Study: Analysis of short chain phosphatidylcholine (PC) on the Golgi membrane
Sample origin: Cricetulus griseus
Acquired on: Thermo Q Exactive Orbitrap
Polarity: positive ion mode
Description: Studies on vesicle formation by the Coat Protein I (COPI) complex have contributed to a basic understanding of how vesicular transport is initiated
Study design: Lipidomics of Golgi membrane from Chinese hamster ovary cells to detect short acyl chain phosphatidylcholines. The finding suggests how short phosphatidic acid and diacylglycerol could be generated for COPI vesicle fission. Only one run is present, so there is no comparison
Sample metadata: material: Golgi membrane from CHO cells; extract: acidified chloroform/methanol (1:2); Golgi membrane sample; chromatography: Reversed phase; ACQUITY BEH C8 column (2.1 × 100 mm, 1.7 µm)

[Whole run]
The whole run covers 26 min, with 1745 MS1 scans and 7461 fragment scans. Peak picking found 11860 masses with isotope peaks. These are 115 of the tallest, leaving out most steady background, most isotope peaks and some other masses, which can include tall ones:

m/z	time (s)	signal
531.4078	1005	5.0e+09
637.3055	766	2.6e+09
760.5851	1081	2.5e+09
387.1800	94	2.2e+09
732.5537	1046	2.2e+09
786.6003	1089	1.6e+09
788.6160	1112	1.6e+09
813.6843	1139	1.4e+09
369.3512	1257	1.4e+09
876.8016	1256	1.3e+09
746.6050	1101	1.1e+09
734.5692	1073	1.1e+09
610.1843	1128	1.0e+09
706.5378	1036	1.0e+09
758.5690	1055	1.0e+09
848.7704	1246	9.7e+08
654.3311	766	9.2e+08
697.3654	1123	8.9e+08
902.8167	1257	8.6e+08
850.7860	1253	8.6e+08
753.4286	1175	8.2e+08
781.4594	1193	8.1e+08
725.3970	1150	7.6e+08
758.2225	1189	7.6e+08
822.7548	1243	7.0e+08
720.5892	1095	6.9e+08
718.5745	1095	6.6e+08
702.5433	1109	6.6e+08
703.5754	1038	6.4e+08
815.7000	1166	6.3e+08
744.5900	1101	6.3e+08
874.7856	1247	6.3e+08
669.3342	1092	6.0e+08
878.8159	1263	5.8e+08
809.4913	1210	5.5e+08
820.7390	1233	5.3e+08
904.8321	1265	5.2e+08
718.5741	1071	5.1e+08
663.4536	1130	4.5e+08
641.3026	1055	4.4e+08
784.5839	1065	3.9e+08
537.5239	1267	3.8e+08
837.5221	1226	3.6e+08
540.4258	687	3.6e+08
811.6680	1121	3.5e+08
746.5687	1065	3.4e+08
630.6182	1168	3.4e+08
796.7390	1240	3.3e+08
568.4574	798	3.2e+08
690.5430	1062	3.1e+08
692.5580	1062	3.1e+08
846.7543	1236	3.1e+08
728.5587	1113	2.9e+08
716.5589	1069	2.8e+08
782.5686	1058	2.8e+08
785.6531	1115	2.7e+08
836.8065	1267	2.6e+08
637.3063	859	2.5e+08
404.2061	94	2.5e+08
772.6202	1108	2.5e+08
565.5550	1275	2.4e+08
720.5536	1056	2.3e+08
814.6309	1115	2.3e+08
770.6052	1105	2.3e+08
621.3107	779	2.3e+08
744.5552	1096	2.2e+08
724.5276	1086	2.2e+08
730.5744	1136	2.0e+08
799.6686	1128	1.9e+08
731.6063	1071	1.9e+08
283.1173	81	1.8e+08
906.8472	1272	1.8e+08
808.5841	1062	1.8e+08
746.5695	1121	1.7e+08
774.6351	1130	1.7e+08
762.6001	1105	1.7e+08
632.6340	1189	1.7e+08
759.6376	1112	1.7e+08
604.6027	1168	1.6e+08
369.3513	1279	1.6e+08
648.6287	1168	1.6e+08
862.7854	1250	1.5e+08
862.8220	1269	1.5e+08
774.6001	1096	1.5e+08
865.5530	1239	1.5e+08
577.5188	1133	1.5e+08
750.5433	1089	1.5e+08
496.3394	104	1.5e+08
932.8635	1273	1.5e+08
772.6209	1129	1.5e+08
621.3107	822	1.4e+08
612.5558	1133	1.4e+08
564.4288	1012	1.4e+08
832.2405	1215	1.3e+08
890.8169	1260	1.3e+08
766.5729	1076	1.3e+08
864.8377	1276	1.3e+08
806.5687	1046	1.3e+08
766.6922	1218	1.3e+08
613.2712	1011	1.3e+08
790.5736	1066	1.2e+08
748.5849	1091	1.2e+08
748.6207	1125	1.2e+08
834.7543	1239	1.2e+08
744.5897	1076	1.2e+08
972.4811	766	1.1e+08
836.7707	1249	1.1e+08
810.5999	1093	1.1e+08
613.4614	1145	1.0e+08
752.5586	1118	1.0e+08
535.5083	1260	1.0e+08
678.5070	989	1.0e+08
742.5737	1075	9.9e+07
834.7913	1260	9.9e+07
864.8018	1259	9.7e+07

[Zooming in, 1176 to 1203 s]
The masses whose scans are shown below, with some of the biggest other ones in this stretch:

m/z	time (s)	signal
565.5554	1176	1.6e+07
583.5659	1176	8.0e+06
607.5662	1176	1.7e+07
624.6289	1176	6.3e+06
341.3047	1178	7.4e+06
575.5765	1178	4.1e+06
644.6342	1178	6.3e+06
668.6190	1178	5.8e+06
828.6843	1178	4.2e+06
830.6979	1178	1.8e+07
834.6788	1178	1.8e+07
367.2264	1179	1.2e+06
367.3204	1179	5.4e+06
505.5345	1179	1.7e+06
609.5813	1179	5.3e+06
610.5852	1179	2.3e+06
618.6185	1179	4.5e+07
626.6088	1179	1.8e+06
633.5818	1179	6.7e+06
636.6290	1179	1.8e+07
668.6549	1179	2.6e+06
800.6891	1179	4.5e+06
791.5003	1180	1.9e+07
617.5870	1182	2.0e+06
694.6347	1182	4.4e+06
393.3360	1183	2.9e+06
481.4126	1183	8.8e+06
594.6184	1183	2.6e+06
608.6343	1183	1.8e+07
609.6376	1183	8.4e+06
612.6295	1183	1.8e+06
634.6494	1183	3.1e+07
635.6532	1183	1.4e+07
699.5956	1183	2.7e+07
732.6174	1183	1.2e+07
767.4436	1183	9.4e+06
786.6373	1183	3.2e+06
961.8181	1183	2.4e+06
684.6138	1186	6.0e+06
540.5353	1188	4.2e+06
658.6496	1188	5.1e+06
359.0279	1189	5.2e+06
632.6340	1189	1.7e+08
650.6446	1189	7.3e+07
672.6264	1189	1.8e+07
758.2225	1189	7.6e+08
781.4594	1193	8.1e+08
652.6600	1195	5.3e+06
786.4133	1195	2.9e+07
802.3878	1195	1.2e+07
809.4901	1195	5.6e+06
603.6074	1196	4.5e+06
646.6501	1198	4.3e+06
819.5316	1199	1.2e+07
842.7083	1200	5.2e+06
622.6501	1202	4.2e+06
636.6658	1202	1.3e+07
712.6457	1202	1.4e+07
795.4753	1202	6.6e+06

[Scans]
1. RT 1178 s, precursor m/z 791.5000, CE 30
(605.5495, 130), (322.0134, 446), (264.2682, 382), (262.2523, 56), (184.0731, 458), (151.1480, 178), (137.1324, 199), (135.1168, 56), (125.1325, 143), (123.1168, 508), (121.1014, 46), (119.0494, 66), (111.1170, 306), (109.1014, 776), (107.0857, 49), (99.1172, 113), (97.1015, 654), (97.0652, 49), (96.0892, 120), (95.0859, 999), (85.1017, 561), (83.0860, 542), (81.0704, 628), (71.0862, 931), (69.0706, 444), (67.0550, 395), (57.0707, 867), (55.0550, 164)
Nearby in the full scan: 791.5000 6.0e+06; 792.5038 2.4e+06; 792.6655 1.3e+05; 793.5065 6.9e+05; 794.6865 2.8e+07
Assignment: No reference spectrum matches. Formula: undetermined. Small ions: 151.1480 C11H19+, 137.1324 C10H17+, 135.1168 C10H15+, 125.1325 C9H17+, 111.1170 C8H15+, 109.1014 C8H13+, 99.1172 C7H15+, 97.1015 C7H13+, 95.0859 C7H11+, 85.1017 C6H13+, 83.0860 C6H11+, 81.0704 C6H9+, 71.0862 C5H11+, 69.0706 C5H9+.

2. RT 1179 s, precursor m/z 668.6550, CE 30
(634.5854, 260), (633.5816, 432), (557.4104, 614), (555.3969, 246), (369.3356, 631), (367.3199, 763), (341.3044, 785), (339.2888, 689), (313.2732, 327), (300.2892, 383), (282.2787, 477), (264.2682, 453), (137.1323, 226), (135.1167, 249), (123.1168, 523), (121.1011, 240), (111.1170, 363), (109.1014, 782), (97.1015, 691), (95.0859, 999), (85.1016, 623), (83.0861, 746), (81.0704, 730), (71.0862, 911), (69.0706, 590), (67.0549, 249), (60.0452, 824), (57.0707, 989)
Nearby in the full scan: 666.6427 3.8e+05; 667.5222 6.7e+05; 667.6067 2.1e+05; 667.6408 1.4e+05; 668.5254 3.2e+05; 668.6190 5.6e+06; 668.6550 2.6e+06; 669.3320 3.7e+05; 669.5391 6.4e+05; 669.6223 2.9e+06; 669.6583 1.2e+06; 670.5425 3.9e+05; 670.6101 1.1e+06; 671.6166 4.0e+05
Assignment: Tentative composition C42H86NO4+. Confidence 0.59. The spectrum may be mixed.
Peak formulas, by exact mass:
- 369.3356: C23H45O3+
- 341.3044: C21H41O3+
- 339.2888: C21H39O3+
- 313.2732: C19H37O3+
- 300.2892: C18H38NO2+
- 282.2787: C18H36NO+
- 264.2682: C18H34N+
- 137.1323: C10H17+
- 135.1167: C10H15+
- 121.1011: C9H13+
- 111.1170: C8H15+
- 109.1014: C8H13+
- 97.1015: C7H13+
- 95.0859: C7H11+
- 85.1016: C6H13+
- 83.0861: C6H11+
- 81.0704: C6H9+
- 71.0862: C5H11+
- 69.0706: C5H9+
- 67.0549: C5H7+
- 57.0707: C4H9+

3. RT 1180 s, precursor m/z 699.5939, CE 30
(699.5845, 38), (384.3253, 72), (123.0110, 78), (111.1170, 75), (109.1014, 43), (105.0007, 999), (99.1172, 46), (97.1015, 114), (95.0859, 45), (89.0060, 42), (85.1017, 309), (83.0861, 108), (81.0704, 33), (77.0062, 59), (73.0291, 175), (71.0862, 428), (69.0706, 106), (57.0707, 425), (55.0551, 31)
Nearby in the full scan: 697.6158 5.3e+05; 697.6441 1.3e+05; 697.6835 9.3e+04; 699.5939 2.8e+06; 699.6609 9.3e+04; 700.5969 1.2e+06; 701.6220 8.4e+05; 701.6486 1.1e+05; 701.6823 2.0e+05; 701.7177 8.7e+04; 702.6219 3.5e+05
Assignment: C42H83O5S+; most likely C42H82O5S as [M+H]+. No structure assigned. Confidence 0.71.
Peak formulas, by exact mass:
- 123.0110: C3H7O3S+
- 111.1170: C8H15+
- 109.1014: C8H13+
- 105.0007: C3H5O2S+
- 99.1172: C7H15+
- 97.1015: C7H13+
- 95.0859: C7H11+
- 89.0060: C3H5OS+
- 85.1017: C6H13+
- 83.0861: C6H11+
- 77.0062: C2H5OS+
- 73.0291: C3H5O2+
- 71.0862: C5H11+
- 69.0706: C5H9+
- 57.0707: C4H9+
Chance of each structure for C42H82O5S [M+H]+:
- octadecyl 3-(3-octadecoxy-3-oxopropyl)sulfinylpropanoate, CCCCCCCCCCCCCCCCCCOC(=O)CCS(=O)CCC(=O)OCCCCCCCCCCCCCCCCCC: 0.26
- something else: 0.74

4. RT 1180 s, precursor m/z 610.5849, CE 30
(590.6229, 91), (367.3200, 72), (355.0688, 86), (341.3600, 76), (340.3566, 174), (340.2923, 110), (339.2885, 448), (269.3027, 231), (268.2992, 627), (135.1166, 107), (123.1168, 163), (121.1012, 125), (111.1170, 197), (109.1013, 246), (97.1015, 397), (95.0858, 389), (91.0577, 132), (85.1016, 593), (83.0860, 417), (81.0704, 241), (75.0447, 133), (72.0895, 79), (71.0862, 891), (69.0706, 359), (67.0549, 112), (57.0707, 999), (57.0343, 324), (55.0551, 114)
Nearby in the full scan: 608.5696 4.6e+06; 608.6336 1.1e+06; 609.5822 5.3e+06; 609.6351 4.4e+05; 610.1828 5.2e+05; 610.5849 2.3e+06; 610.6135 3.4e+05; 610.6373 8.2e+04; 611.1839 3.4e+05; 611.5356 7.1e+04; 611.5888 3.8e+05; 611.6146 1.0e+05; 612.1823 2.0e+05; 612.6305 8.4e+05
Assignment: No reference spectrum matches. Formula: undetermined. Small ions: 135.1166 C10H15+, 121.1012 C9H13+, 111.1170 C8H15+, 109.1013 C8H13+, 97.1015 C7H13+, 95.0858 C7H11+, 85.1016 C6H13+, 83.0860 C6H11+, 81.0704 C6H9+, 75.0447 C3H7O2+, 71.0862 C5H11+, 69.0706 C5H9+, 67.0549 C5H7+.

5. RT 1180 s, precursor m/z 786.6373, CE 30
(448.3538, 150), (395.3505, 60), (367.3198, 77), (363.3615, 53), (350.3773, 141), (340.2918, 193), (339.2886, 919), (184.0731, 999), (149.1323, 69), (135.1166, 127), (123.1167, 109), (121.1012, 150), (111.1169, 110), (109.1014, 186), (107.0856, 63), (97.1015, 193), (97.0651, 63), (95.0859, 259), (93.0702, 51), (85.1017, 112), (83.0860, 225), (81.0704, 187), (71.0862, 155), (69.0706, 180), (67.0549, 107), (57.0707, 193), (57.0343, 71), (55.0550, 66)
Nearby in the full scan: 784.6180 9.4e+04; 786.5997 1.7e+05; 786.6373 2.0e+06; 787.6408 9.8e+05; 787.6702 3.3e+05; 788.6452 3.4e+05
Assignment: Tentative composition C45H89NO7P+. Confidence 0.58.
Peak formulas, by exact mass:
- 363.3615: C25H47O+
- 184.0731: C5H15NO4P+
- 149.1323: C11H17+
- 135.1166: C10H15+
- 121.1012: C9H13+
- 111.1169: C8H15+
- 109.1014: C8H13+
- 107.0856: C8H11+
- 97.1015: C7H13+
- 97.0651: C6H9O+
- 95.0859: C7H11+
- 93.0702: C7H9+
- 85.1017: C6H13+
- 83.0860: C6H11+
- 81.0704: C6H9+
- 71.0862: C5H11+
- 69.0706: C5H9+
- 67.0549: C5H7+
- 57.0707: C4H9+
- 57.0343: C3H5O+
- 55.0550: C4H7+

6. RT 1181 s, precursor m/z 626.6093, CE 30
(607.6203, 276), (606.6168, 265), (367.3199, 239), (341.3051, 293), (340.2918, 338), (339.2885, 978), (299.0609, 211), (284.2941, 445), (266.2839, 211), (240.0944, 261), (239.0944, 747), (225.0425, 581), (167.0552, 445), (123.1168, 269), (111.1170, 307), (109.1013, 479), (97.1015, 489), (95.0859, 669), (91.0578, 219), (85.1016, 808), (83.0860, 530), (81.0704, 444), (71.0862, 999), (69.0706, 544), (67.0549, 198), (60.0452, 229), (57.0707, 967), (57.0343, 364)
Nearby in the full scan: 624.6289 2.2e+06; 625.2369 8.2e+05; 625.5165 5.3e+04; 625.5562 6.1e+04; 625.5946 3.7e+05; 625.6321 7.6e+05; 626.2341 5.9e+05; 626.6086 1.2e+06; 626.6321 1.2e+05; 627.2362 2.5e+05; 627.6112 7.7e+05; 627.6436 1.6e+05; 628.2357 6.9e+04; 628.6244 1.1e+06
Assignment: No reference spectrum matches. Formula: undetermined. Small ions: 111.1170 C8H15+, 109.1013 C8H13+, 97.1015 C7H13+, 95.0859 C7H11+, 85.1016 C6H13+, 83.0860 C6H11+, 81.0704 C6H9+, 71.0862 C5H11+, 69.0706 C5H9+, 67.0549 C5H7+.

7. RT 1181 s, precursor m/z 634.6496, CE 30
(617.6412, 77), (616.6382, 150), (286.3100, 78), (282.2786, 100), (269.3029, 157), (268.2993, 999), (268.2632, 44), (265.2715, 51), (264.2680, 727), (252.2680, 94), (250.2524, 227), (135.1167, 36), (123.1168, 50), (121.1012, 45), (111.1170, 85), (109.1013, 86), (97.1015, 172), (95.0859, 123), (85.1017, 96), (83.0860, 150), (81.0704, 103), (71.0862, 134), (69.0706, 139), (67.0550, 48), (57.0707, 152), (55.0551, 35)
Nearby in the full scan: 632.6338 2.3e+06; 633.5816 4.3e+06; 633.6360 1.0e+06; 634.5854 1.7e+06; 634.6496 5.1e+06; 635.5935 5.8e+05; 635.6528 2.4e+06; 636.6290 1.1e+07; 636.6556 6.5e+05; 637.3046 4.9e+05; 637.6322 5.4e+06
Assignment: C42H84NO2+; most likely C42H83NO2 as [M+H]+. No structure assigned.

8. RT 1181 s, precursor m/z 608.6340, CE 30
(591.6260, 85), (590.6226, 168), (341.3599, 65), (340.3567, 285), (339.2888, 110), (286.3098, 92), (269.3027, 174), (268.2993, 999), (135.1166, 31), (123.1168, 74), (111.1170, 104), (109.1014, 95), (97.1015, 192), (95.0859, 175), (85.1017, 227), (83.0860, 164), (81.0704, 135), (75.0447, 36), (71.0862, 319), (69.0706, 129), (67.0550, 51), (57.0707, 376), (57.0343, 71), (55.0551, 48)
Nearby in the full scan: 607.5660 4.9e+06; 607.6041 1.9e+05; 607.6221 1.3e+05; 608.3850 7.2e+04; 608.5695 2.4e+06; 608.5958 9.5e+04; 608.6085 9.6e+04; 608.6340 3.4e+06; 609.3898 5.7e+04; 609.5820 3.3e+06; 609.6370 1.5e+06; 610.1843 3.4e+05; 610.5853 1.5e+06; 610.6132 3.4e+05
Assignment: C40H82NO2+; most likely C40H81NO2 as [M+H]+. No structure assigned. Confidence 0.83.
Peak formulas, by exact mass:
- 590.6226: C40H80NO+
- 111.1170: C8H15+
- 109.1014: C8H13+
- 97.1015: C7H13+
- 95.0859: C7H11+
- 85.1017: C6H13+
- 83.0860: C6H11+
- 81.0704: C6H9+
- 71.0862: C5H11+
- 69.0706: C5H9+
- 67.0550: C5H7+
- 57.0707: C4H9+
- 57.0343: C3H5O+
- 55.0551: C4H7+

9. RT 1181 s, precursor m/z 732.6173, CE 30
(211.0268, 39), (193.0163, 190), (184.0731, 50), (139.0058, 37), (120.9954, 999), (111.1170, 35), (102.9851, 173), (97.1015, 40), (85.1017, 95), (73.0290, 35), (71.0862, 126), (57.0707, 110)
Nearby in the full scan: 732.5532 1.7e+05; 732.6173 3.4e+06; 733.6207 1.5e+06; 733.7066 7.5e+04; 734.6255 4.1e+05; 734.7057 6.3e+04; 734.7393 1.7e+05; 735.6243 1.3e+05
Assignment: Tentative composition C42H86NO6S+. Confidence 0.68.
Peak formulas, by exact mass:
- 120.9954: C3H5O3S+
- 102.9851: C3H3O2S+
- 85.1017: C6H13+
- 71.0862: C5H11+
- 57.0707: C4H9+
Chance of each structure for C42H82O6S [M+NH4]+:
- octadecyl 3-(3-octadecoxy-3-oxopropyl)sulfonylpropanoate, CCCCCCCCCCCCCCCCCCOC(=O)CCS(=O)(=O)CCC(=O)OCCCCCCCCCCCCCCCCCC: 0.24
- something else: 0.76

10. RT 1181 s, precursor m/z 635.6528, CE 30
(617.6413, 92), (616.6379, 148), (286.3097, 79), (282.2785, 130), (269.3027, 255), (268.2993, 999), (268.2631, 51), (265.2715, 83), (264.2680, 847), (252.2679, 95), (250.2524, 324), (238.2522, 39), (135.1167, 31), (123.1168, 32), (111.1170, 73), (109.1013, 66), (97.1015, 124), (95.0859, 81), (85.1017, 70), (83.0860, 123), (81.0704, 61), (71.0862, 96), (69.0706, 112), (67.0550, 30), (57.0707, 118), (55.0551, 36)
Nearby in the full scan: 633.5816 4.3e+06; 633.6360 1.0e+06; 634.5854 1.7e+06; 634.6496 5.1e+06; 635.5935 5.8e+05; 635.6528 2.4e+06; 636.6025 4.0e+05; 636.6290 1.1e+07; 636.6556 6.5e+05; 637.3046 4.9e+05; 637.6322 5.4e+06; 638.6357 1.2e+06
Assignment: Ion formula C42H84NO2+; adduct and structure open. The selected precursor is its M+1 isotope peak.

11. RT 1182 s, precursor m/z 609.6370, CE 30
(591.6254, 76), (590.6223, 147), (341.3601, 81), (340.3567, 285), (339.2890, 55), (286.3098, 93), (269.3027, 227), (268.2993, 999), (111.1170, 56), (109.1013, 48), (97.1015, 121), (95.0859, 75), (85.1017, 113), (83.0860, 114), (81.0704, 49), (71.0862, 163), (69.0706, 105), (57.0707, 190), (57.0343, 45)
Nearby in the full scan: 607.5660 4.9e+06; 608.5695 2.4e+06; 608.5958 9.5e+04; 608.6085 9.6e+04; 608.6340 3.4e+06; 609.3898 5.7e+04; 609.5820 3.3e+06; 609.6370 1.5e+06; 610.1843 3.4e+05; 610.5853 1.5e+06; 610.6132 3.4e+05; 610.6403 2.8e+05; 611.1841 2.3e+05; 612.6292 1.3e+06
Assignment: Ion formula C40H82NO2+; adduct and structure open. The selected precursor is its M+1 isotope peak. The spectrum may be mixed.

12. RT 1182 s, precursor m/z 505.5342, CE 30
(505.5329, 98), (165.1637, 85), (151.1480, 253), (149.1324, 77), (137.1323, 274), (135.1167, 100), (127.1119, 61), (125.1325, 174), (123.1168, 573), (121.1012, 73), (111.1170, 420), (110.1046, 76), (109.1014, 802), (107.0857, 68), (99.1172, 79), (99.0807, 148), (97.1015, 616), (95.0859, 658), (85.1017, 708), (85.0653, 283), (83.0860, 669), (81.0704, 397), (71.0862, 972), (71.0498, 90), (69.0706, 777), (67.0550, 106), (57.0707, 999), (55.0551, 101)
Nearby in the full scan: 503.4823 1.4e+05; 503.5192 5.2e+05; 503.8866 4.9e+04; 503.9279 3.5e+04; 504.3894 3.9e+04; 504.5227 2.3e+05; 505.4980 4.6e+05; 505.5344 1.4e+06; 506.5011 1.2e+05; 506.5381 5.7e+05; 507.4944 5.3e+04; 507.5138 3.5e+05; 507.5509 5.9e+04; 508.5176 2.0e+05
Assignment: Tentative composition C35H69O+. Confidence 0.69.
Peak formulas, by exact mass:
- 505.5329: C35H69O+ precursor
- 165.1637: C12H21+
- 151.1480: C11H19+
- 149.1324: C11H17+
- 137.1323: C10H17+
- 135.1167: C10H15+
- 127.1119: C8H15O+
- 125.1325: C9H17+
- 121.1012: C9H13+
- 111.1170: C8H15+
- 109.1014: C8H13+
- 107.0857: C8H11+
- 99.1172: C7H15+
- 99.0807: C6H11O+
- 97.1015: C7H13+
- 95.0859: C7H11+
- 85.1017: C6H13+
- 85.0653: C5H9O+
- 83.0860: C6H11+
- 81.0704: C6H9+
- 71.0862: C5H11+
- 71.0498: C4H7O+
- 69.0706: C5H9+
- 67.0550: C5H7+
- 57.0707: C4H9+
- 55.0551: C4H7+
Chance of each structure for C35H68O [M+H]+:
- pentatriaconta-9,26-dien-18-ol, CCCCCCCCC=CCCCCCCCC(O)CCCCCCCC=CCCCCCCCC: 0.07
- pentatriacont-26-en-2-one, CCCCCCCCC=CCCCCCCCCCCCCCCCCCCCCCCCC(C)=O: 0.04
- something else: 0.89

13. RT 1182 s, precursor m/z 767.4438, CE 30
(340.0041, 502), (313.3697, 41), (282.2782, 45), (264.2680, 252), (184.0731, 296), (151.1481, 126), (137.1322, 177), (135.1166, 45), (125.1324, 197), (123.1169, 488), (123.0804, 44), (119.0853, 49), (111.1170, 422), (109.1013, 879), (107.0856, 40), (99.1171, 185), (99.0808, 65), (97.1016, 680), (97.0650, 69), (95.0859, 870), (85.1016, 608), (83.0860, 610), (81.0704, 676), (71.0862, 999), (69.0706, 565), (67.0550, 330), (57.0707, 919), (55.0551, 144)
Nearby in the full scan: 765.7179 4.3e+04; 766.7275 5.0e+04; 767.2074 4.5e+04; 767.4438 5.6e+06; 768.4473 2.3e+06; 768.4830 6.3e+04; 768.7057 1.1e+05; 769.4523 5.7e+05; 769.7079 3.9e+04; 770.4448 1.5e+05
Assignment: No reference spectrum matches. Formula: undetermined. Small ions: 151.1481 C11H19+, 137.1322 C10H17+, 125.1324 C9H17+, 111.1170 C8H15+, 109.1013 C8H13+, 99.1171 C7H15+, 99.0808 C6H11O+, 97.1016 C7H13+, 97.0650 C6H9O+, 95.0859 C7H11+, 85.1016 C6H13+, 83.0860 C6H11+, 81.0704 C6H9+, 71.0862 C5H11+, 69.0706 C5H9+, 67.0550 C5H7+.

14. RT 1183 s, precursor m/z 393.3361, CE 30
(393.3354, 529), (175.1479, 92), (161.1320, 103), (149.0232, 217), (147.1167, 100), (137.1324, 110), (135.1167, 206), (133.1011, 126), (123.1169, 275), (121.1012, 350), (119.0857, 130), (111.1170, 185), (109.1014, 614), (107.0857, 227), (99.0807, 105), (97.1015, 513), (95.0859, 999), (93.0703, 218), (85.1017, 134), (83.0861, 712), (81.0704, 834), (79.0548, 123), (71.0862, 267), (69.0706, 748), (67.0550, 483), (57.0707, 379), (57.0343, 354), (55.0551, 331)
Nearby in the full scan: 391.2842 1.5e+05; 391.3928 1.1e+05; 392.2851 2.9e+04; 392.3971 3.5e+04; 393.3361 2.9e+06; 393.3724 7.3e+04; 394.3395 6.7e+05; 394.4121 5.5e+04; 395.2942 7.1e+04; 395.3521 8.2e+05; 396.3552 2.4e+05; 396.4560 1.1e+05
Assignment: A weak lead: MG 22:2, C25H46O4, [M+H-H2O]+. Confidence 0.91.
Peak formulas, by exact mass:
- 393.3354: C25H45O3+ precursor
- 175.1479: C13H19+
- 161.1320: C12H17+
- 147.1167: C11H15+
- 137.1324: C10H17+
- 135.1167: C10H15+
- 133.1011: C10H13+
- 121.1012: C9H13+
- 119.0857: C9H11+
- 111.1170: C8H15+
- 109.1014: C8H13+
- 107.0857: C8H11+
- 99.0807: C6H11O+
- 97.1015: C7H13+
- 95.0859: C7H11+
- 93.0703: C7H9+
- 85.1017: C6H13+
- 83.0861: C6H11+
- 81.0704: C6H9+
- 79.0548: C6H7+
- 71.0862: C5H11+
- 69.0706: C5H9+
- 67.0550: C5H7+
- 57.0707: C4H9+
- 57.0343: C3H5O+
- 55.0551: C4H7+

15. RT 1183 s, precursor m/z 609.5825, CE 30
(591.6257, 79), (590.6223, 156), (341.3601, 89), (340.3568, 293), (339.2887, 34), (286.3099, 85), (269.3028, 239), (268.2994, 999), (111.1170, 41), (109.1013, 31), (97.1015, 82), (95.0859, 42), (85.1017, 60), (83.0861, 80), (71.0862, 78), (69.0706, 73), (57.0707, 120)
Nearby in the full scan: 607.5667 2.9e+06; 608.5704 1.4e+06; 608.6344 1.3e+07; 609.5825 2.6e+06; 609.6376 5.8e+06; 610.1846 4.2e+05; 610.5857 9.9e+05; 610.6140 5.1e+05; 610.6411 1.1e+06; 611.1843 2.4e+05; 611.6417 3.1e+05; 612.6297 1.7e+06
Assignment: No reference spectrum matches. Formula: undetermined. Small ions: 97.1015 C7H13+, 85.1017 C6H13+, 83.0861 C6H11+, 71.0862 C5H11+, 69.0706 C5H9+. The spectrum may be mixed.

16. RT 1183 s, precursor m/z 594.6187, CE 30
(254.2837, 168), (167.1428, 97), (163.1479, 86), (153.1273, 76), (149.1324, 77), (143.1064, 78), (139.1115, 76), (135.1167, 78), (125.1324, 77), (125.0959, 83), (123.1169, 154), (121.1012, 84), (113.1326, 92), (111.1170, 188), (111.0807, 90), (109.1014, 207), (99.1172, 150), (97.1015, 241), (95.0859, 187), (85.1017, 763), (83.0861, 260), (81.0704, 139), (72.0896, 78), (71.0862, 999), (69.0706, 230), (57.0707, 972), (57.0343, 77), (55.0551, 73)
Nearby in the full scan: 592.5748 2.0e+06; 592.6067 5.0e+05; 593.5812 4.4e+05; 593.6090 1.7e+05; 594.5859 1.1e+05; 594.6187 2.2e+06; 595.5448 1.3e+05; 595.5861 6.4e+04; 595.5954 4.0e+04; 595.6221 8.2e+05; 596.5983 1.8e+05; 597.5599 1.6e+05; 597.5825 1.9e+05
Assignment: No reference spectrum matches. Formula: undetermined. Small ions: 163.1479 C12H19+, 149.1324 C11H17+, 135.1167 C10H15+, 125.1324 C9H17+, 121.1012 C9H13+, 113.1326 C8H17+, 111.1170 C8H15+, 111.0807 C7H11O+, 109.1014 C8H13+, 99.1172 C7H15+, 97.1015 C7H13+, 95.0859 C7H11+, 85.1017 C6H13+, 83.0861 C6H11+, 81.0704 C6H9+, 71.0862 C5H11+, 69.0706 C5H9+.

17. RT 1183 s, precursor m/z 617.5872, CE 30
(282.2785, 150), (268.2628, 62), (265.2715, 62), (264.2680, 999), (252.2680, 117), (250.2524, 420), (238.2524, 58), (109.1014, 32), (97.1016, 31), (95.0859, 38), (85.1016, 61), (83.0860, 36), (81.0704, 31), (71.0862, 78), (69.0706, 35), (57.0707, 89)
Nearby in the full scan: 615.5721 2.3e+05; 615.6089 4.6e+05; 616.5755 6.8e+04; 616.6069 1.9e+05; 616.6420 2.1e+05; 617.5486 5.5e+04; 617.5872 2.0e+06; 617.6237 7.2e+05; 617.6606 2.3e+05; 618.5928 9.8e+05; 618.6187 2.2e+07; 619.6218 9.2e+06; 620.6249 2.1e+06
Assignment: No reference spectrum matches. Formula: undetermined. Small ions: 85.1016 C6H13+, 71.0862 C5H11+.

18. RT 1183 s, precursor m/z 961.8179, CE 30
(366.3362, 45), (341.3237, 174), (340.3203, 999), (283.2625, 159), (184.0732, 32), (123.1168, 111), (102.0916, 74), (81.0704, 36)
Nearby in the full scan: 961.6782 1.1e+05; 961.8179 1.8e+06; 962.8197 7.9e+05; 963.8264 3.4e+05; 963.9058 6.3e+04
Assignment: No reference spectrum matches. Formula: undetermined. Small ions: 102.0916 C5H12NO+.

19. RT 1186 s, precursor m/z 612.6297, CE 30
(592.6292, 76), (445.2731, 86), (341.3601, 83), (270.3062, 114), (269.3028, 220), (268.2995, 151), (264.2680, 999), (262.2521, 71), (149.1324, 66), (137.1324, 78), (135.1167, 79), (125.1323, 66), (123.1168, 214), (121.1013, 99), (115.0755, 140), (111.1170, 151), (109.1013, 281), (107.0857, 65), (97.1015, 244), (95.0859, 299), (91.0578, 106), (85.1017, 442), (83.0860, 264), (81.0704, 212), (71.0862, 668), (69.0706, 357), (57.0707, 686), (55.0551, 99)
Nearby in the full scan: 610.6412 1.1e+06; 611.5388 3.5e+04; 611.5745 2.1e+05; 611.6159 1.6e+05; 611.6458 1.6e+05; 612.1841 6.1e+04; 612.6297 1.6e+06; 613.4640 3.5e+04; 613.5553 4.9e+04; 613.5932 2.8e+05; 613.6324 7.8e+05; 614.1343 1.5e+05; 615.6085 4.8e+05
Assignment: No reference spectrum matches. Formula: undetermined. Small ions: 149.1324 C11H17+, 137.1324 C10H17+, 135.1167 C10H15+, 125.1323 C9H17+, 121.1013 C9H13+, 115.0755 C6H11O2+, 111.1170 C8H15+, 109.1013 C8H13+, 107.0857 C8H11+, 97.1015 C7H13+, 95.0859 C7H11+, 85.1017 C6H13+, 83.0860 C6H11+, 81.0704 C6H9+, 71.0862 C5H11+, 69.0706 C5H9+.

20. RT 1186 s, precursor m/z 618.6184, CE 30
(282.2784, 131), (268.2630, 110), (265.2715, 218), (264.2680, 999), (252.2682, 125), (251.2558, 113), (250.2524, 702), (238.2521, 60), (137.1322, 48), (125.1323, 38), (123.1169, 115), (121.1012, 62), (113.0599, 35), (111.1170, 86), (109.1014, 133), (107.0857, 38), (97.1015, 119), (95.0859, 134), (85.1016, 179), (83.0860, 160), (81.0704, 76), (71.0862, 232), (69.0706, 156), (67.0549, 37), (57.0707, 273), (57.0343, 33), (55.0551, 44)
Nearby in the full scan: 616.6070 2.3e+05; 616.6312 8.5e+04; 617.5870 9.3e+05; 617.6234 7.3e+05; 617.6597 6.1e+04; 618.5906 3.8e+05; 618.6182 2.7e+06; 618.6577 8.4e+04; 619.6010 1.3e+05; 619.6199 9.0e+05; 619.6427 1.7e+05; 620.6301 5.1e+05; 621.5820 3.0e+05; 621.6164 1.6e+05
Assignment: Level 3: Cer 41:1;O2 | C41H81NO3 | [M+H-H2O]+.
Peak formulas, by exact mass:
- 268.2630: C17H34NO+
- 252.2682: C17H34N+
- 137.1322: C10H17+
- 121.1012: C9H13+
- 111.1170: C8H15+
- 109.1014: C8H13+
- 97.1015: C7H13+
- 95.0859: C7H11+
- 85.1016: C6H13+
- 83.0860: C6H11+
- 81.0704: C6H9+
- 71.0862: C5H11+
- 69.0706: C5H9+
- 57.0707: C4H9+
- 55.0551: C4H7+

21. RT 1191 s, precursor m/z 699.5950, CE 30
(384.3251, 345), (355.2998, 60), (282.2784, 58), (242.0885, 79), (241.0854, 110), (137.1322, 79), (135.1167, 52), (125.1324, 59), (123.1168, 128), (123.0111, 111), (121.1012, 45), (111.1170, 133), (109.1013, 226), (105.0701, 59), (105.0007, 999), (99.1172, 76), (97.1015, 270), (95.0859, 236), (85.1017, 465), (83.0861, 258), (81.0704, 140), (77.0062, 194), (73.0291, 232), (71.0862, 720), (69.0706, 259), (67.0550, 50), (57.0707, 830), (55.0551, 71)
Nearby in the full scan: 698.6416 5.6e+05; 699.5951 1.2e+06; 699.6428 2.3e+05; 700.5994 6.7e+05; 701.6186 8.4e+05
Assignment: Tentative composition C42H83O5S+. Confidence 0.72.
Peak formulas, by exact mass:
- 355.2998: C25H39O+
- 137.1322: C10H17+
- 135.1167: C10H15+
- 125.1324: C9H17+
- 123.0111: C3H7O3S+
- 121.1012: C9H13+
- 111.1170: C8H15+
- 109.1013: C8H13+
- 105.0701: C8H9+
- 105.0007: C3H5O2S+
- 99.1172: C7H15+
- 97.1015: C7H13+
- 95.0859: C7H11+
- 85.1017: C6H13+
- 83.0861: C6H11+
- 81.0704: C6H9+
- 77.0062: C2H5OS+
- 73.0291: C3H5O2+
- 71.0862: C5H11+
- 69.0706: C5H9+
- 67.0550: C5H7+
- 57.0707: C4H9+
- 55.0551: C4H7+
Chance of each structure for C42H82O5S [M+H]+:
- octadecyl 3-(3-octadecoxy-3-oxopropyl)sulfinylpropanoate, CCCCCCCCCCCCCCCCCCOC(=O)CCS(=O)CCC(=O)OCCCCCCCCCCCCCCCCCC: 0.26
- something else: 0.74

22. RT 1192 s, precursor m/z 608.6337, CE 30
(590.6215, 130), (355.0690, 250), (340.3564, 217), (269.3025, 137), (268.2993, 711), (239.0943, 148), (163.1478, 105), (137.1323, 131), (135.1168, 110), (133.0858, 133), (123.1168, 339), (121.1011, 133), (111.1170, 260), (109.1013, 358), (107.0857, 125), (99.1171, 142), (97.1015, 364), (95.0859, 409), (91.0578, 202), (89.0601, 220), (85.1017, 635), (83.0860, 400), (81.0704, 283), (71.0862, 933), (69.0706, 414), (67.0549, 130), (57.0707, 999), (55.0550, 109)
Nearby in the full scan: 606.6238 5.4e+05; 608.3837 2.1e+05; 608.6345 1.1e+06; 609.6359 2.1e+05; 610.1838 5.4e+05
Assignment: Ion formula C40H82NO2+; adduct and structure open. Confidence 0.99. Likely class: Fatty Acyls.
Peak formulas, by exact mass:
- 163.1478: C12H19+
- 137.1323: C10H17+
- 135.1168: C10H15+
- 121.1011: C9H13+
- 111.1170: C8H15+
- 109.1013: C8H13+
- 107.0857: C8H11+
- 99.1171: C7H15+
- 97.1015: C7H13+
- 95.0859: C7H11+
- 85.1017: C6H13+
- 83.0860: C6H11+
- 81.0704: C6H9+
- 71.0862: C5H11+
- 69.0706: C5H9+
- 67.0549: C5H7+
- 57.0707: C4H9+
- 55.0550: C4H7+

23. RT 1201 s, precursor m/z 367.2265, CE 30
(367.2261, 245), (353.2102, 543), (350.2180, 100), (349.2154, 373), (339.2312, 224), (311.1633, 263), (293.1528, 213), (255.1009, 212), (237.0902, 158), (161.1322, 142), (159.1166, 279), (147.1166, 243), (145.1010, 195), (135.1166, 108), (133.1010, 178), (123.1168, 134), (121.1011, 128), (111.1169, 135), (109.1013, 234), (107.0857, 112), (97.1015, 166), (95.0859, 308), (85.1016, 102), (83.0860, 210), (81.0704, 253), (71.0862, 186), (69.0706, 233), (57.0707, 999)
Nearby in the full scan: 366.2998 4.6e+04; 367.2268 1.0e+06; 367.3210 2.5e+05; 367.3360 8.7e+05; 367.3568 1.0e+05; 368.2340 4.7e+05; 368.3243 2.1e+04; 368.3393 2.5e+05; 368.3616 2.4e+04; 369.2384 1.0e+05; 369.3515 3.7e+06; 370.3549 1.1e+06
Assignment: C24H31O3+; most likely C24H30O3 as [M+H]+. No structure assigned. Confidence 0.84. The spectrum may be mixed.
Peak formulas, by exact mass:
- 367.2261: C24H31O3+ precursor
- 339.2312: C23H31O2+
- 161.1322: C12H17+
- 159.1166: C12H15+
- 147.1166: C11H15+
- 145.1010: C11H13+
- 135.1166: C10H15+
- 133.1010: C10H13+
- 121.1011: C9H13+
- 111.1169: C8H15+
- 109.1013: C8H13+
- 107.0857: C8H11+
- 97.1015: C7H13+
- 95.0859: C7H11+
- 85.1016: C6H13+
- 83.0860: C6H11+
- 81.0704: C6H9+
- 71.0862: C5H11+
- 69.0706: C5H9+
- 57.0707: C4H9+

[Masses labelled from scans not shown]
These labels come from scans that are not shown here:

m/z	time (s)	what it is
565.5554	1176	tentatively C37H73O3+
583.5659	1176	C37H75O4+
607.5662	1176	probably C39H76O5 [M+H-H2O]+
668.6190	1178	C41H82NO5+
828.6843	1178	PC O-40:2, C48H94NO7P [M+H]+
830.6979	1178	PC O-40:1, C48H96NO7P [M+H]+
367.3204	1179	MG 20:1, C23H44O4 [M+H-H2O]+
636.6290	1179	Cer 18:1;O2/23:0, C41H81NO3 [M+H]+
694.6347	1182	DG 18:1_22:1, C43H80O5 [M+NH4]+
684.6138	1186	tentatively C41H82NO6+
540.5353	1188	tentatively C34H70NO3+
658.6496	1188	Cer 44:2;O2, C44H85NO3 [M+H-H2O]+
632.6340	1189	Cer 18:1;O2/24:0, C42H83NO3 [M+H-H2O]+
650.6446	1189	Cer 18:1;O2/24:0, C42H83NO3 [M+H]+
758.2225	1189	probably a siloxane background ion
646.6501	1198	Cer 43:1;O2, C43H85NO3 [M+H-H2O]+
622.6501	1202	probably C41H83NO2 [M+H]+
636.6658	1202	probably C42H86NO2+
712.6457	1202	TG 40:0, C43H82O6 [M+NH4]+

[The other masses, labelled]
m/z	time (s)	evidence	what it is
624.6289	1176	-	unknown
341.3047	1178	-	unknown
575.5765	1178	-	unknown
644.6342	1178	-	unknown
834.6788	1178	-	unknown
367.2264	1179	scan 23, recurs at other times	probably C24H30O3 [M+H]+ (the spectrum may be mixed) (perhaps background, or a peak's tail)
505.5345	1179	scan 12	tentatively C35H69O+
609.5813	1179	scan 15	unknown
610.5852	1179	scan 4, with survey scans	probably an isotope peak of 609.5813
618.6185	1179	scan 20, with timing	probably [M+H-H2O]+ of the molecule that gives 636.6290 (Cer 18:1;O2/23:0)
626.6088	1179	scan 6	unknown
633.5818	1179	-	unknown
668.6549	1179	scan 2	tentatively C42H86NO4+ (the spectrum may be mixed)
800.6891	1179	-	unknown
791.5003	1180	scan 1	unknown
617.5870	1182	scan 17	unknown
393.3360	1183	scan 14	tentatively MG 22:2, C25H46O4 [M+H-H2O]+
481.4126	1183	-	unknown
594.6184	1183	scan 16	unknown
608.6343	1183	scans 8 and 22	probably C40H81NO2 [M+H]+
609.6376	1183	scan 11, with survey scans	probably an isotope peak of 608.6343
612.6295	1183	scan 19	unknown
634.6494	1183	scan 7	probably C42H83NO2 [M+H]+
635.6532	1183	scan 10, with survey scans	probably an isotope peak of 634.6494
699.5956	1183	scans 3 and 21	probably C42H82O5S [M+H]+
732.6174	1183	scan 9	tentatively C42H86NO6S+
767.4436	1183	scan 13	unknown
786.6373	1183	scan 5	tentatively C45H89NO7P+
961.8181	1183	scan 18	unknown
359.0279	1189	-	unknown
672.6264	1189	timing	probably [M+Na]+ of the molecule that gives 650.6446 (Cer 18:1;O2/24:0)
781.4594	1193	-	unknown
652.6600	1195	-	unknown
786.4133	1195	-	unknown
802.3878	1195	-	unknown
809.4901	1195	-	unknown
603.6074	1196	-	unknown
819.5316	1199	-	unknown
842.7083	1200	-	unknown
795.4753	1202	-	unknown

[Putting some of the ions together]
- At 1179 s, 2 masses probably come from one molecule, Cer 18:1;O2/23:0 (C41H81NO3): 636.6290 [M+H]+ and 618.6185 [M+H-H2O]+.
- At 1189 s, 2 masses probably come from one molecule, Cer 18:1;O2/24:0 (C42H83NO3): 650.6446 [M+H]+ and 672.6264 [M+Na]+.